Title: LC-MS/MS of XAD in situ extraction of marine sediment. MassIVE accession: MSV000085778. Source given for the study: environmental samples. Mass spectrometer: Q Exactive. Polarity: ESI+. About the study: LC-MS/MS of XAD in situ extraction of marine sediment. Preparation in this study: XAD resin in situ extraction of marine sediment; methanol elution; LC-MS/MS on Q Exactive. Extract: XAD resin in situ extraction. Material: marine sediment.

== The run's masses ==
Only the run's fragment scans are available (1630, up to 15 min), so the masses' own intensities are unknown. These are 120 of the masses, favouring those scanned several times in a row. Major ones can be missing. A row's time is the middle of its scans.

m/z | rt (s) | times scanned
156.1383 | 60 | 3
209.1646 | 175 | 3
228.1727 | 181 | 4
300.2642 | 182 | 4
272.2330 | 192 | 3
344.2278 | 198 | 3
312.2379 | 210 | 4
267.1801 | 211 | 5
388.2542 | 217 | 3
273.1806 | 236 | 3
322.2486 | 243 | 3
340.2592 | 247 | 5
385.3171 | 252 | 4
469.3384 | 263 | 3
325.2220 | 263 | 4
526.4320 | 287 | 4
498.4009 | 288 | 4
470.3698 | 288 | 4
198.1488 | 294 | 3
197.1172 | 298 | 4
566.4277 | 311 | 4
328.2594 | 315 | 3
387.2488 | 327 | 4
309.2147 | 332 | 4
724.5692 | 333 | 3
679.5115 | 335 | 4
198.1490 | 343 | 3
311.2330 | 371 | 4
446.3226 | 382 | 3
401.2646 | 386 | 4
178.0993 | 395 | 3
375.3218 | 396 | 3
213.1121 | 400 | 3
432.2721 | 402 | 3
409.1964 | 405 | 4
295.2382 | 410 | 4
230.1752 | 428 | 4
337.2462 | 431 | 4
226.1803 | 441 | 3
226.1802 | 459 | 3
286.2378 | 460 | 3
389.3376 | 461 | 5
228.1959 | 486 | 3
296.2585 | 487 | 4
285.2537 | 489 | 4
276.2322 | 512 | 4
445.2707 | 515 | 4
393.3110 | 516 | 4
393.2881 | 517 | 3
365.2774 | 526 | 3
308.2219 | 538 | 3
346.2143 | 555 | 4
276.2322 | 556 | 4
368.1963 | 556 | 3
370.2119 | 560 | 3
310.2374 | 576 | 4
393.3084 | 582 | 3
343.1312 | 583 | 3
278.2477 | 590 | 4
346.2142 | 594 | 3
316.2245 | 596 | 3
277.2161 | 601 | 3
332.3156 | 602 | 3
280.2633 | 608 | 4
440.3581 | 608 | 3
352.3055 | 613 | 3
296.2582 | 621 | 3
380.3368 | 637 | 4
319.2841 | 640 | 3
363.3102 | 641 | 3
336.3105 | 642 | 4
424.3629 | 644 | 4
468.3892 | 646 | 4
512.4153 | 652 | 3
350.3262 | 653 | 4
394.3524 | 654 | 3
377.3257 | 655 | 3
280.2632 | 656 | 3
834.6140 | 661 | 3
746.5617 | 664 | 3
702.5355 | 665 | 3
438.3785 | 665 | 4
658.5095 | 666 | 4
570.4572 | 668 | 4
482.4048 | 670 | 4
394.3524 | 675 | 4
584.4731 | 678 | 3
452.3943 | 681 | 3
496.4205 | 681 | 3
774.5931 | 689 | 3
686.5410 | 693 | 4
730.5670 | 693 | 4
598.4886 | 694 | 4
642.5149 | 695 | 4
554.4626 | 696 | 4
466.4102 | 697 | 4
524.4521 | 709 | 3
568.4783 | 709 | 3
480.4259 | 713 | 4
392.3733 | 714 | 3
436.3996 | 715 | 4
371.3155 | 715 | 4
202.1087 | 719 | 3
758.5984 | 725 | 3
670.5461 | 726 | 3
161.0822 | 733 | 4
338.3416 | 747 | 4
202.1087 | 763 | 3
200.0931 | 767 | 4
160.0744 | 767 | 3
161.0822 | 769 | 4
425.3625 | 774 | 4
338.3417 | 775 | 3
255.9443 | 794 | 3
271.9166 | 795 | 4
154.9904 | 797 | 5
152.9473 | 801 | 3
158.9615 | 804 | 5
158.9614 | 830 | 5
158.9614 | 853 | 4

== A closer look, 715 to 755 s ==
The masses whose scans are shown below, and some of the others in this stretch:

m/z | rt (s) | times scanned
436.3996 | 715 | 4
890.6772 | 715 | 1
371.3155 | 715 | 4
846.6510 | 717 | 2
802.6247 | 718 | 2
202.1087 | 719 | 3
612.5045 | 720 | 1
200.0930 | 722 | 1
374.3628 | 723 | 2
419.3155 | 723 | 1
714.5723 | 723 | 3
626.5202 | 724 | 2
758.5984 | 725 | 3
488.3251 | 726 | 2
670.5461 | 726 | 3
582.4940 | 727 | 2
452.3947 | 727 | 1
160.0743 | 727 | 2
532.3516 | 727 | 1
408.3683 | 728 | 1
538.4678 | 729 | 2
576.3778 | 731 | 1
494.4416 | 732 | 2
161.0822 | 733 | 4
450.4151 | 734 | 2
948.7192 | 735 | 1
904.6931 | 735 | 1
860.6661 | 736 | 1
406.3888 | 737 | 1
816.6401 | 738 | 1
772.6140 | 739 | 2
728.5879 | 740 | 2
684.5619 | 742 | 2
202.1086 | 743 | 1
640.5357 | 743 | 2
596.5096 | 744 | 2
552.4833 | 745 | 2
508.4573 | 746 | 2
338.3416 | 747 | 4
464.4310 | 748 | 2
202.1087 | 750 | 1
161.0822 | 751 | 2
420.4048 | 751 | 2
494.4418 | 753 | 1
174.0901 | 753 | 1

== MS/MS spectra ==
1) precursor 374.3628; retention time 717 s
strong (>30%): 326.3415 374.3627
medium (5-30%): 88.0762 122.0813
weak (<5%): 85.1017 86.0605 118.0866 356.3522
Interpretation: [M+H]+ of C22H47NO3; a weak lead is N,N-bis(2-hydroxyethyl)octadecan-1-amine oxide, CCCCCCCCCCCCCCCCCC[N+]([O-])(CCO)CCO or something close to it. Likely class: Organonitrogen compounds.
Annotated peaks:
- m/z 374.3627 C22H48NO3+ (precursor)
- m/z 356.3522 C22H46NO2+ (loss of H2O)
- m/z 326.3415 C21H44NO+ (loss of CH4O2)
- m/z 122.0813 C4H12NO3+
- m/z 118.0866 C5H12NO2+
- m/z 88.0762 C4H10NO+

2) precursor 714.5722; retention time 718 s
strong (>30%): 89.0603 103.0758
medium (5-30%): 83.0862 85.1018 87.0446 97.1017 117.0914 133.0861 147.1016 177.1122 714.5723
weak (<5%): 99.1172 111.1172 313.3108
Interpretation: Likely formula C37H76O11 ([M+NH4]+, ion C37H80NO11+).
Annotated peaks:
- m/z 714.5723 C37H80NO11+ (precursor)
- m/z 147.1016 C7H15O3+
- m/z 117.0914 C6H13O2+
- m/z 111.1172 C8H15+
- m/z 103.0758 C5H11O2+
- m/z 97.1017 C7H13+
- m/z 87.0446 C4H7O2+
- m/z 85.1018 C6H13+
- m/z 83.0862 C6H11+
Structure candidates for C37H76O11 [M+NH4]+, most likely first:
- 0.43 CCCCCCCCCCCCCCCCOCCOCCOCCOCCOCCOCCOCCOCCOCCOCCOC
- 0.57 not listed

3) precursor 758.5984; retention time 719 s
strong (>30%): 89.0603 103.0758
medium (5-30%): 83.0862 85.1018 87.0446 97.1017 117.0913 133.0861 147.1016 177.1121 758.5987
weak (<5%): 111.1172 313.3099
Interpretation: Likely formula C39H80O12 ([M+NH4]+, ion C39H84NO12+).
Annotated peaks:
- m/z 758.5987 C39H84NO12+ (precursor)
- m/z 177.1121 C8H17O4+
- m/z 147.1016 C7H15O3+
- m/z 133.0861 C6H13O3+
- m/z 117.0913 C6H13O2+
- m/z 111.1172 C8H15+
- m/z 103.0758 C5H11O2+
- m/z 97.1017 C7H13+
- m/z 89.0603 C4H9O2+
- m/z 87.0446 C4H7O2+
- m/z 85.1018 C6H13+
- m/z 83.0862 C6H11+
Structure candidates for C39H80O12 [M+NH4]+, most likely first:
- 0.46 CCCCCCCCCCCCCCCCOCCOCCOCCOCCOCCOCCOCCOCCOCCOCCOCCOC
- 0.54 not listed

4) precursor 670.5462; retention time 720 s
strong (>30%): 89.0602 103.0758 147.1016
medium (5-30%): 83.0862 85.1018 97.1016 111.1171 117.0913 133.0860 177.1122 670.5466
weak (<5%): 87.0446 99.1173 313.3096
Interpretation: Likely formula C35H72O10 ([M+NH4]+, ion C35H76NO10+).
Annotated peaks:
- m/z 670.5466 C35H76NO10+ (precursor)
- m/z 147.1016 C7H15O3+
- m/z 117.0913 C6H13O2+
- m/z 111.1171 C8H15+
- m/z 103.0758 C5H11O2+
- m/z 97.1016 C7H13+
- m/z 87.0446 C4H7O2+
- m/z 85.1018 C6H13+
- m/z 83.0862 C6H11+
Structure candidates for C35H72O10 [M+NH4]+, most likely first:
- 0.43 CCCCCCCCCCCCCCCCOCCOCCOCCOCCOCCOCCOCCOCCOCCOC
- 0.57 not listed

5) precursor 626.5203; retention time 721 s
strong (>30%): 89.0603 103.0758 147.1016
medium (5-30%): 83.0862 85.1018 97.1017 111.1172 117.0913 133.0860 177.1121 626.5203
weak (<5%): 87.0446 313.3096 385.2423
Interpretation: Likely formula C33H68O9 ([M+NH4]+, ion C33H72NO9+). Likely class: Organooxygen compounds.
Annotated peaks:
- m/z 626.5203 C33H72NO9+ (precursor)
- m/z 147.1016 C7H15O3+
- m/z 117.0913 C6H13O2+
- m/z 111.1172 C8H15+
- m/z 103.0758 C5H11O2+
- m/z 97.1017 C7H13+
- m/z 87.0446 C4H7O2+
- m/z 85.1018 C6H13+
- m/z 83.0862 C6H11+

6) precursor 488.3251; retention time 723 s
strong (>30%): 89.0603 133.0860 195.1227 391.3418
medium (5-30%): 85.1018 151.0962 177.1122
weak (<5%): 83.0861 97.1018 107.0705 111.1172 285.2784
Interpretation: [M+NH4]+ of C22H46O8S; probably CCCCCCCCCCCCCCOCCOCCOCCOCCOS(=O)(=O)O or a near isomer. Likely class: Organic sulfuric acids and derivatives.
Annotated peaks:
- m/z 391.3418 C22H47O5+ (loss of H3NO3S)
- m/z 195.1227 C8H19O5+
- m/z 177.1122 C8H17O4+
- m/z 151.0962 C6H15O4+
- m/z 133.0860 C6H13O3+
- m/z 107.0705 C4H11O3+
- m/z 89.0603 C4H9O2+
- m/z 85.1018 C6H13+

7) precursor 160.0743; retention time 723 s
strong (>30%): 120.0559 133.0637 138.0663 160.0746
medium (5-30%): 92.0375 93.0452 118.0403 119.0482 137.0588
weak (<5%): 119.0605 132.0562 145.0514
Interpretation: Precursor loses HCN to 133.0637. Low-mass fragments fit 120.0559 C6H6N3+, 118.0403 C6H4N3+, 93.0452 C5H5N2+.

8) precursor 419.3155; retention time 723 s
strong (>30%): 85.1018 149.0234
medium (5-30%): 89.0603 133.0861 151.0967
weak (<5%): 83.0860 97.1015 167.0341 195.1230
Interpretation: Composition C26H43O4+; not identified further.
Annotated peaks:
- m/z 151.0967 C6H15O4+
- m/z 149.0234 C8H5O3+
- m/z 85.1018 C6H13+

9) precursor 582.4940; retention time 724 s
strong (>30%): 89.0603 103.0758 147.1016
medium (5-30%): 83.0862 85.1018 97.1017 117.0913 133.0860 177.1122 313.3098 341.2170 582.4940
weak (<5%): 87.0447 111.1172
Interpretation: [M+NH4]+ of C31H64O8; a weak lead is CCCCCCCCCCCCCCCCOCCOCCOCCOCCOCCOCCOCCOC or something close to it. Likely class: Organooxygen compounds.
Annotated peaks:
- m/z 582.4940 C31H68NO8+ (precursor)
- m/z 341.2170 C15H33O8+
- m/z 313.3098 C20H41O2+
- m/z 147.1016 C7H15O3+
- m/z 117.0913 C6H13O2+
- m/z 111.1172 C8H15+
- m/z 103.0758 C5H11O2+
- m/z 97.1017 C7H13+
- m/z 85.1018 C6H13+
- m/z 83.0862 C6H11+
Structure candidates for C31H64O8 [M+NH4]+, most likely first:
- 0.30 CCCCCCCCCCCCCCCCOCCOCCOCCOCCOCCOCCOCCOC
- 0.70 not listed

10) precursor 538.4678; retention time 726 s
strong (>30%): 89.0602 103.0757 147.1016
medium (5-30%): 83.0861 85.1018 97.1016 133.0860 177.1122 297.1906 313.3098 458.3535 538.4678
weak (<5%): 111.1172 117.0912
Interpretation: Tentative composition C29H64NO7+.
Annotated peaks:
- m/z 538.4678 C29H64NO7+ (precursor)
- m/z 297.1906 C13H29O7+
- m/z 147.1016 C7H15O3+
- m/z 117.0912 C6H13O2+
- m/z 111.1172 C8H15+
- m/z 103.0757 C5H11O2+
- m/z 97.1016 C7H13+
- m/z 85.1018 C6H13+
- m/z 83.0861 C6H11+

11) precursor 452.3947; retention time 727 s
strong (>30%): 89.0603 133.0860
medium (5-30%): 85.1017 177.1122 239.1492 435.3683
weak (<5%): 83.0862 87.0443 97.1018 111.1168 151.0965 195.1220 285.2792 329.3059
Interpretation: [M+NH4]+ of C24H50O6; a weak lead is CCCCCCCCCCCCCCOCCOCCOCCOCCOCCO or something close to it. Likely class: Organooxygen compounds.
Annotated peaks:
- m/z 435.3683 C24H51O6+ (loss of NH3)
- m/z 239.1492 C10H23O6+
- m/z 85.1017 C6H13+
Structure candidates for C24H50O6 [M+NH4]+, most likely first:
- 0.42 CCCCCCCCCCCCCCOCCOCCOCCOCCOCCO
- 0.58 not listed

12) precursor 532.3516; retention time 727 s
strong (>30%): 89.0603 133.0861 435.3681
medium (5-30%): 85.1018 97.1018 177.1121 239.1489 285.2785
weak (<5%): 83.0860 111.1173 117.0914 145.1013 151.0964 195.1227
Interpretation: [M+NH4]+ of C24H50O9S; a weak lead is CCCCCCCCCCCCCCOCCOCCOCCOCCOCCOS(=O)(=O)O or something close to it. Likely class: Organic sulfuric acids and derivatives.
Annotated peaks:
- m/z 435.3681 C24H51O6+ (loss of H3NO3S)
- m/z 285.2785 C18H37O2+
- m/z 239.1489 C10H23O6+
- m/z 177.1121 C8H17O4+
- m/z 151.0964 C6H15O4+
- m/z 133.0861 C6H13O3+
- m/z 97.1018 C7H13+
- m/z 89.0603 C4H9O2+
- m/z 85.1018 C6H13+

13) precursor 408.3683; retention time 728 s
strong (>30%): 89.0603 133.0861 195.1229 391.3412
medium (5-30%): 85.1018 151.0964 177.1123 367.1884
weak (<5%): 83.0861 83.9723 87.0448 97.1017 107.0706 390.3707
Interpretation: [M+NH4]+ of C22H46O5; a weak lead is 2-[2-[2-(2-tetradecoxyethoxy)ethoxy]ethoxy]ethanol, CCCCCCCCCCCCCCOCCOCCOCCOCCO or something close to it. Likely class: Organooxygen compounds.
Annotated peaks:
- m/z 195.1229 C8H19O5+
- m/z 151.0964 C6H15O4+
- m/z 107.0706 C4H11O3+
- m/z 85.1018 C6H13+
Structure candidates for C22H46O5 [M+NH4]+, most likely first:
- 0.39 2-[2-[2-(2-tetradecoxyethoxy)ethoxy]ethoxy]ethanol, CCCCCCCCCCCCCCOCCOCCOCCOCCO
- 0.61 not listed

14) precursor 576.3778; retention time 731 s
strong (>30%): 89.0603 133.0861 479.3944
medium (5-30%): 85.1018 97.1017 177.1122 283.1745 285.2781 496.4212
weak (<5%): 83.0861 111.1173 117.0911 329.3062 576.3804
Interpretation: [M+NH4]+ of C26H54O10S; a weak lead is CCCCCCCCCCCCCCOCCOCCOCCOCCOCCOCCOS(=O)(=O)O or something close to it. Likely class: Organic sulfuric acids and derivatives.
Annotated peaks:
- m/z 576.3804 C26H58NO10S+ (precursor)
- m/z 479.3944 C26H55O7+ (loss of H3NO3S)
- m/z 177.1122 C8H17O4+
- m/z 133.0861 C6H13O3+
- m/z 97.1017 C7H13+
- m/z 89.0603 C4H9O2+
- m/z 85.1018 C6H13+

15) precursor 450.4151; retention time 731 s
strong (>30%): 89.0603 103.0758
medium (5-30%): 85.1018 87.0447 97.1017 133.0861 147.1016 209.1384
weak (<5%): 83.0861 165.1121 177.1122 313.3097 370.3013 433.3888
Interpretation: [M+NH4]+ of C25H52O5; a weak lead is 1-[2-[2-[2-(2-methoxyethoxy)ethoxy]ethoxy]ethoxy]hexadecane, CCCCCCCCCCCCCCCCOCCOCCOCCOCCOC or something close to it.
Annotated peaks:
- m/z 433.3888 C25H53O5+ (loss of NH3)
- m/z 209.1384 C9H21O5+
- m/z 147.1016 C7H15O3+
- m/z 103.0758 C5H11O2+
- m/z 97.1017 C7H13+
- m/z 87.0447 C4H7O2+
- m/z 85.1018 C6H13+

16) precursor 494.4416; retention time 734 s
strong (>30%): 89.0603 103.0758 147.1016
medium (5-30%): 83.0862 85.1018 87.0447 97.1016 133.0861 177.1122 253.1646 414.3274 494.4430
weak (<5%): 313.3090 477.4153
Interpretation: Tentative composition C27H60NO6+.
Annotated peaks:
- m/z 494.4430 C27H60NO6+ (precursor)
- m/z 477.4153 C27H57O6+ (loss of NH3)
- m/z 253.1646 C11H25O6+
- m/z 147.1016 C7H15O3+
- m/z 103.0758 C5H11O2+
- m/z 97.1016 C7H13+
- m/z 87.0447 C4H7O2+
- m/z 85.1018 C6H13+
- m/z 83.0862 C6H11+

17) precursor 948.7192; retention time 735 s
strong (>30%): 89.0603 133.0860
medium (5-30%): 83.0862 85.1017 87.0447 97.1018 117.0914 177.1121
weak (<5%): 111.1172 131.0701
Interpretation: Likely formula C48H98O16 ([M+NH4]+, ion C48H102NO16+).
Annotated peaks:
- m/z 177.1121 C8H17O4+
- m/z 133.0860 C6H13O3+
- m/z 131.0701 C6H11O3+
- m/z 117.0914 C6H13O2+
- m/z 97.1018 C7H13+
- m/z 89.0603 C4H9O2+
- m/z 87.0447 C4H7O2+
- m/z 85.1017 C6H13+
- m/z 83.0862 C6H11+
Structure candidates for C48H98O16 [M+NH4]+, most likely first:
- 0.48 CCCCCCCCCCCCCCCCCCOCCOCCOCCOCCOCCOCCOCCOCCOCCOCCOCCOCCOCCOCCOCCO
- 0.52 not listed

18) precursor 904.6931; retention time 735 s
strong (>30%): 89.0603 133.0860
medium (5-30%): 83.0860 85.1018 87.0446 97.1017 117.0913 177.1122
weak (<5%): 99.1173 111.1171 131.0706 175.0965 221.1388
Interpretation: Likely formula C46H94O15 ([M+NH4]+, ion C46H98NO15+). Likely class: Organooxygen compounds.
Annotated peaks:
- m/z 177.1122 C8H17O4+
- m/z 133.0860 C6H13O3+
- m/z 117.0913 C6H13O2+
- m/z 97.1017 C7H13+
- m/z 89.0603 C4H9O2+
- m/z 87.0446 C4H7O2+
- m/z 85.1018 C6H13+
- m/z 83.0860 C6H11+
Structure candidates for C46H94O15 [M+NH4]+, most likely first:
- 0.48 CCCCCCCCCCCCCCCCCCOCCOCCOCCOCCOCCOCCOCCOCCOCCOCCOCCOCCOCCOCCO
- 0.52 not listed

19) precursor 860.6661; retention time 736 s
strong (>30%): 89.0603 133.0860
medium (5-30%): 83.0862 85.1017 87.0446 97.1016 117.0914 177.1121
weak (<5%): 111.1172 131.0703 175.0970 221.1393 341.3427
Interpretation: [M+NH4]+ of C44H90O14; a weak lead is CCCCCCCCCCCCCCCCCCOCCOCCOCCOCCOCCOCCOCCOCCOCCOCCOCCOCCOCCO or something close to it. Likely class: Organooxygen compounds.
Annotated peaks:
- m/z 177.1121 C8H17O4+
- m/z 133.0860 C6H13O3+
- m/z 117.0914 C6H13O2+
- m/z 111.1172 C8H15+
- m/z 97.1016 C7H13+
- m/z 89.0603 C4H9O2+
- m/z 87.0446 C4H7O2+
- m/z 85.1017 C6H13+
- m/z 83.0862 C6H11+

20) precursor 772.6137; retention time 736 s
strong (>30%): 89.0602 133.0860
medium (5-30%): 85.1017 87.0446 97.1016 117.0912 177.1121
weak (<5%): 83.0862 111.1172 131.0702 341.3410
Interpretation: [M+NH4]+ of C40H82O12; probably CCCCCCCCCCCCCCCCCCOCCOCCOCCOCCOCCOCCOCCOCCOCCOCCOCCO or a near isomer. Likely class: Organooxygen compounds.
Annotated peaks:
- m/z 177.1121 C8H17O4+
- m/z 133.0860 C6H13O3+
- m/z 117.0912 C6H13O2+
- m/z 111.1172 C8H15+
- m/z 97.1016 C7H13+
- m/z 89.0602 C4H9O2+
- m/z 87.0446 C4H7O2+
- m/z 85.1017 C6H13+
- m/z 83.0862 C6H11+

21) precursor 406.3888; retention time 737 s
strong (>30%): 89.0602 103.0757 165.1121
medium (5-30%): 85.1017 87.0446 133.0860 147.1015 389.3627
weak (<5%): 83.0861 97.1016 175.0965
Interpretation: [M+NH4]+ of C23H48O4; a weak lead is 1-[2-[2-(2-methoxyethoxy)ethoxy]ethoxy]hexadecane, CCCCCCCCCCCCCCCCOCCOCCOCCOC or something close to it. Likely class: Organooxygen compounds.
Annotated peaks:
- m/z 389.3627 C23H49O4+ (loss of NH3)
- m/z 165.1121 C7H17O4+
- m/z 147.1015 C7H15O3+
- m/z 103.0757 C5H11O2+
- m/z 87.0446 C4H7O2+
- m/z 85.1017 C6H13+

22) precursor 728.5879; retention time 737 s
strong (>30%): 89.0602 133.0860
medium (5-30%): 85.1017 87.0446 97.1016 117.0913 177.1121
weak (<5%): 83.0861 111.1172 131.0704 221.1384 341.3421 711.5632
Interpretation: [M+NH4]+ of C38H78O11; a weak lead is CCCCCCCCCCCCCCCCCCOCCOCCOCCOCCOCCOCCOCCOCCOCCOCCO or something close to it. Likely class: Organooxygen compounds.
Annotated peaks:
- m/z 117.0913 C6H13O2+
- m/z 111.1172 C8H15+
- m/z 97.1016 C7H13+
- m/z 87.0446 C4H7O2+
- m/z 85.1017 C6H13+
- m/z 83.0861 C6H11+

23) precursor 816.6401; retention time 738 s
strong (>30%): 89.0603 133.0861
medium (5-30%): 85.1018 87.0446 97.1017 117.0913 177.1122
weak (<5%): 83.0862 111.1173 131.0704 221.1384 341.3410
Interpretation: Likely formula C42H86O13 ([M+NH4]+, ion C42H90NO13+).
Annotated peaks:
- m/z 177.1122 C8H17O4+
- m/z 133.0861 C6H13O3+
- m/z 117.0913 C6H13O2+
- m/z 111.1173 C8H15+
- m/z 97.1017 C7H13+
- m/z 89.0603 C4H9O2+
- m/z 87.0446 C4H7O2+
- m/z 85.1018 C6H13+
- m/z 83.0862 C6H11+

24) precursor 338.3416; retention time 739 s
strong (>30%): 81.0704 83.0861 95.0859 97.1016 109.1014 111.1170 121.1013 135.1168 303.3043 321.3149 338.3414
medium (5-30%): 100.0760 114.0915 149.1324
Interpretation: Likely formula C22H43NO ([M+H]+, ion C22H44NO+). Likely class: Fatty Acyls.
Annotated peaks:
- m/z 338.3414 C22H44NO+ (precursor)
- m/z 321.3149 C22H41O+ (loss of NH3)
- m/z 149.1324 C11H17+
- m/z 135.1168 C10H15+
- m/z 121.1013 C9H13+
- m/z 114.0915 C6H12NO+
- m/z 111.1170 C8H15+
- m/z 109.1014 C8H13+
- m/z 100.0760 C5H10NO+
- m/z 97.1016 C7H13+
- m/z 95.0859 C7H11+
- m/z 83.0861 C6H11+
- m/z 81.0704 C6H9+

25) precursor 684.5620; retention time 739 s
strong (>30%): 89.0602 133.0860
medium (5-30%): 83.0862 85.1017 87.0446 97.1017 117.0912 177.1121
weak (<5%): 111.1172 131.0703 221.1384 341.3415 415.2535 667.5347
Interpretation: [M+NH4]+ of C36H74O10; a weak lead is CCCCCCCCCCCCCCCCCCOCCOCCOCCOCCOCCOCCOCCOCCOCCO or something close to it. Likely class: Organooxygen compounds.
Annotated peaks:
- m/z 117.0912 C6H13O2+
- m/z 111.1172 C8H15+
- m/z 97.1017 C7H13+
- m/z 87.0446 C4H7O2+
- m/z 85.1017 C6H13+
- m/z 83.0862 C6H11+

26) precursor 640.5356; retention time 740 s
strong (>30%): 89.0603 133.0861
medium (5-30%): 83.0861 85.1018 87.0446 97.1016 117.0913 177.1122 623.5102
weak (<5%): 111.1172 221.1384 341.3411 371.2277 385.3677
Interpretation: [M+NH4]+ of C34H70O9; a weak lead is CCCCCCCCCCCCCCCCCCOCCOCCOCCOCCOCCOCCOCCOCCO or something close to it. Likely class: Organooxygen compounds.
Annotated peaks:
- m/z 623.5102 C34H71O9+ (loss of NH3)
- m/z 371.2277 C16H35O9+
- m/z 117.0913 C6H13O2+
- m/z 111.1172 C8H15+
- m/z 97.1016 C7H13+
- m/z 87.0446 C4H7O2+
- m/z 85.1018 C6H13+
- m/z 83.0861 C6H11+

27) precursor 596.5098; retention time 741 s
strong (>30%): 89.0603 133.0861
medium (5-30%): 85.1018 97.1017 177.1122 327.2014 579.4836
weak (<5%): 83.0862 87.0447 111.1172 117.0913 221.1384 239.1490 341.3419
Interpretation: Likely formula C32H66O8 ([M+NH4]+, ion C32H70NO8+). Likely class: Organooxygen compounds.
Annotated peaks:
- m/z 579.4836 C32H67O8+ (loss of NH3)
- m/z 327.2014 C14H31O8+
- m/z 117.0913 C6H13O2+
- m/z 111.1172 C8H15+
- m/z 97.1017 C7H13+
- m/z 87.0447 C4H7O2+
- m/z 85.1018 C6H13+
- m/z 83.0862 C6H11+
Structure candidates for C32H66O8 [M+NH4]+, most likely first:
- 0.51 CCCCCCCCCCCCCCCCCCOCCOCCOCCOCCOCCOCCOCCO
- 0.49 not listed

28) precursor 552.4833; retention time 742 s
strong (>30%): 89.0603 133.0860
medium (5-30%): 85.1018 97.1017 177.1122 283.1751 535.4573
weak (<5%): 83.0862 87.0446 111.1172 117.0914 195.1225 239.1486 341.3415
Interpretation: [M+NH4]+ of C30H62O7; a weak lead is CCCCCCCCCCCCCCCCCCOCCOCCOCCOCCOCCOCCO or something close to it. Likely class: Organooxygen compounds.
Annotated peaks:
- m/z 535.4573 C30H63O7+ (loss of NH3)
- m/z 283.1751 C12H27O7+
- m/z 97.1017 C7H13+
- m/z 85.1018 C6H13+
- m/z 83.0862 C6H11+

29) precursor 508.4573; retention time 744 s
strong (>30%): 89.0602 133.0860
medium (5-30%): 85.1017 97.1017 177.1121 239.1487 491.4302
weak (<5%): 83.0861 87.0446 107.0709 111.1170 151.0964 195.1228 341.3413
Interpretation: [M+NH4]+ of C28H58O6; a weak lead is 2-[2-[2-[2-(2-octadecoxyethoxy)ethoxy]ethoxy]ethoxy]ethanol, CCCCCCCCCCCCCCCCCCOCCOCCOCCOCCOCCO or something close to it. Likely class: Organooxygen compounds.
Annotated peaks:
- m/z 491.4302 C28H59O6+ (loss of NH3)
- m/z 239.1487 C10H23O6+
- m/z 97.1017 C7H13+
- m/z 85.1017 C6H13+
- m/z 83.0861 C6H11+

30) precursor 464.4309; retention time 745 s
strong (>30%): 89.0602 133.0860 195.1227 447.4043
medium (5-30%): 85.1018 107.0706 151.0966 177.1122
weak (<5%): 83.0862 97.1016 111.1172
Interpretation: [M+NH4]+ of C26H54O5; a weak lead is 2-[2-[2-(2-octadecoxyethoxy)ethoxy]ethoxy]ethanol, CCCCCCCCCCCCCCCCCCOCCOCCOCCOCCO or something close to it. Likely class: Organooxygen compounds.
Annotated peaks:
- m/z 447.4043 C26H55O5+ (loss of NH3)
- m/z 195.1227 C8H19O5+
- m/z 151.0966 C6H15O4+
- m/z 107.0706 C4H11O3+
- m/z 97.1016 C7H13+
- m/z 85.1018 C6H13+

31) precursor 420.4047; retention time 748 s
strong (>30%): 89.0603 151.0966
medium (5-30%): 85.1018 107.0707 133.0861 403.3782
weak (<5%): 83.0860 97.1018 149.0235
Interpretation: [M+NH4]+ of C24H50O4; a weak lead is 2-[2-(2-octadecoxyethoxy)ethoxy]ethanol, CCCCCCCCCCCCCCCCCCOCCOCCOCCO or something close to it. Likely class: Organooxygen compounds.
Annotated peaks:
- m/z 403.3782 C24H51O4+ (loss of NH3)
- m/z 151.0966 C6H15O4+
- m/z 107.0707 C4H11O3+
- m/z 85.1018 C6H13+

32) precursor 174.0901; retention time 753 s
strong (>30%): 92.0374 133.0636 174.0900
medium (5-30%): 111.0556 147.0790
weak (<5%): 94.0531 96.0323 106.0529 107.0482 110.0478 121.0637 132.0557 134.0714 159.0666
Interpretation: Precursor loses HCN to 147.0790. Low-mass fragments fit 134.0714 C7H8N3+, 132.0557 C7H6N3+.

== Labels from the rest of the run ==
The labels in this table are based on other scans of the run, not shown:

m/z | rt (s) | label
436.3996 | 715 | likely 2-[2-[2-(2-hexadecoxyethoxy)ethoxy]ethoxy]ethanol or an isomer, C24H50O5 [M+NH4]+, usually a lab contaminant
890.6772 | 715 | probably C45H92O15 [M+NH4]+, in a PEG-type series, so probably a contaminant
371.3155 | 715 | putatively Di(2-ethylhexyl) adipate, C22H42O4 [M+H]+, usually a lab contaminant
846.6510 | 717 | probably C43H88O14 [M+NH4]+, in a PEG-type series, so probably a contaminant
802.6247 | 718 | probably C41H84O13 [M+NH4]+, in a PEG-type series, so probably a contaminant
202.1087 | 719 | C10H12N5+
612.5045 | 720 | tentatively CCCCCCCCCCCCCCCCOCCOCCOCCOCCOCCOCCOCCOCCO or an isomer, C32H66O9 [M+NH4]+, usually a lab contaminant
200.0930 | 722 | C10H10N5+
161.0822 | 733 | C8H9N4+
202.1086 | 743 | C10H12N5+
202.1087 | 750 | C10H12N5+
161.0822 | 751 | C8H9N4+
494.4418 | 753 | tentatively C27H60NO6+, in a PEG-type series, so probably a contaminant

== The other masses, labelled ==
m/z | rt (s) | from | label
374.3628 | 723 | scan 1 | tentatively N,N-bis(2-hydroxyethyl)octadecan-1-amine oxide or an isomer, C22H47NO3 [M+H]+, usually a lab contaminant
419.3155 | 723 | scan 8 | C26H43O4+
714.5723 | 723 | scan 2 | probably C37H76O11 [M+NH4]+, in a PEG-type series, so probably a contaminant
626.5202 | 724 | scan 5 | probably C33H68O9 [M+NH4]+, in a PEG-type series, so probably a contaminant
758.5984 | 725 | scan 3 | probably C39H80O12 [M+NH4]+, in a PEG-type series, so probably a contaminant
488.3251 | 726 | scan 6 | likely CCCCCCCCCCCCCCOCCOCCOCCOCCOS(=O)(=O)O or an isomer, C22H46O8S [M+NH4]+, usually a lab contaminant
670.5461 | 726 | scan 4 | probably C35H72O10 [M+NH4]+, in a PEG-type series, so probably a contaminant
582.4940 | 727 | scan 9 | tentatively CCCCCCCCCCCCCCCCOCCOCCOCCOCCOCCOCCOCCOC or an isomer, C31H64O8 [M+NH4]+, usually a lab contaminant
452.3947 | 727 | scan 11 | tentatively CCCCCCCCCCCCCCOCCOCCOCCOCCOCCO or an isomer, C24H50O6 [M+NH4]+, usually a lab contaminant
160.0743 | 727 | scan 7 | unknown
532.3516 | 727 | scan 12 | tentatively CCCCCCCCCCCCCCOCCOCCOCCOCCOCCOS(=O)(=O)O or an isomer, C24H50O9S [M+NH4]+, usually a lab contaminant
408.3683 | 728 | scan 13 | tentatively 2-[2-[2-(2-tetradecoxyethoxy)ethoxy]ethoxy]ethanol or an isomer, C22H46O5 [M+NH4]+, usually a lab contaminant
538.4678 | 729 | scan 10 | tentatively C29H64NO7+, in a PEG-type series, so probably a contaminant
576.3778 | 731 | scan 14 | tentatively CCCCCCCCCCCCCCOCCOCCOCCOCCOCCOCCOS(=O)(=O)O or an isomer, C26H54O10S [M+NH4]+, usually a lab contaminant
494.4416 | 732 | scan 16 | tentatively C27H60NO6+, in a PEG-type series, so probably a contaminant
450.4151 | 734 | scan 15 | tentatively 1-[2-[2-[2-(2-methoxyethoxy)ethoxy]ethoxy]ethoxy]hexadecane or an isomer, C25H52O5 [M+NH4]+, usually a lab contaminant
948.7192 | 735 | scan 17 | probably C48H98O16 [M+NH4]+, in a PEG-type series, so probably a contaminant
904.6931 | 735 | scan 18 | probably C46H94O15 [M+NH4]+, in a PEG-type series, so probably a contaminant
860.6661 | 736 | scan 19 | tentatively CCCCCCCCCCCCCCCCCCOCCOCCOCCOCCOCCOCCOCCOCCOCCOCCOCCOCCOCCO or an isomer, C44H90O14 [M+NH4]+, usually a lab contaminant
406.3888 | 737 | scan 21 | tentatively 1-[2-[2-(2-methoxyethoxy)ethoxy]ethoxy]hexadecane or an isomer, C23H48O4 [M+NH4]+, usually a lab contaminant
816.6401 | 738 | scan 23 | probably C42H86O13 [M+NH4]+, in a PEG-type series, so probably a contaminant
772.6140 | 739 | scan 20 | likely CCCCCCCCCCCCCCCCCCOCCOCCOCCOCCOCCOCCOCCOCCOCCOCCOCCO or an isomer, C40H82O12 [M+NH4]+, usually a lab contaminant
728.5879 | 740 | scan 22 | tentatively CCCCCCCCCCCCCCCCCCOCCOCCOCCOCCOCCOCCOCCOCCOCCOCCO or an isomer, C38H78O11 [M+NH4]+, usually a lab contaminant
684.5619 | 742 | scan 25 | tentatively CCCCCCCCCCCCCCCCCCOCCOCCOCCOCCOCCOCCOCCOCCOCCO or an isomer, C36H74O10 [M+NH4]+, usually a lab contaminant
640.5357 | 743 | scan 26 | tentatively CCCCCCCCCCCCCCCCCCOCCOCCOCCOCCOCCOCCOCCOCCO or an isomer, C34H70O9 [M+NH4]+, usually a lab contaminant
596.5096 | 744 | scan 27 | probably C32H66O8 [M+NH4]+, in a PEG-type series, so probably a contaminant
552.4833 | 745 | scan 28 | tentatively CCCCCCCCCCCCCCCCCCOCCOCCOCCOCCOCCOCCO or an isomer, C30H62O7 [M+NH4]+, usually a lab contaminant
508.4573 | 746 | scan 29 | tentatively 2-[2-[2-[2-(2-octadecoxyethoxy)ethoxy]ethoxy]ethoxy]ethanol or an isomer, C28H58O6 [M+NH4]+, usually a lab contaminant
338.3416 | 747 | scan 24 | probably C22H43NO [M+H]+
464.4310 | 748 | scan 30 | tentatively 2-[2-[2-(2-octadecoxyethoxy)ethoxy]ethoxy]ethanol or an isomer, C26H54O5 [M+NH4]+, usually a lab contaminant
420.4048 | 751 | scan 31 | tentatively 2-[2-(2-octadecoxyethoxy)ethoxy]ethanol or an isomer, C24H50O4 [M+NH4]+, usually a lab contaminant
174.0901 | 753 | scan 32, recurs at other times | unknown (perhaps background, or a peak's tail)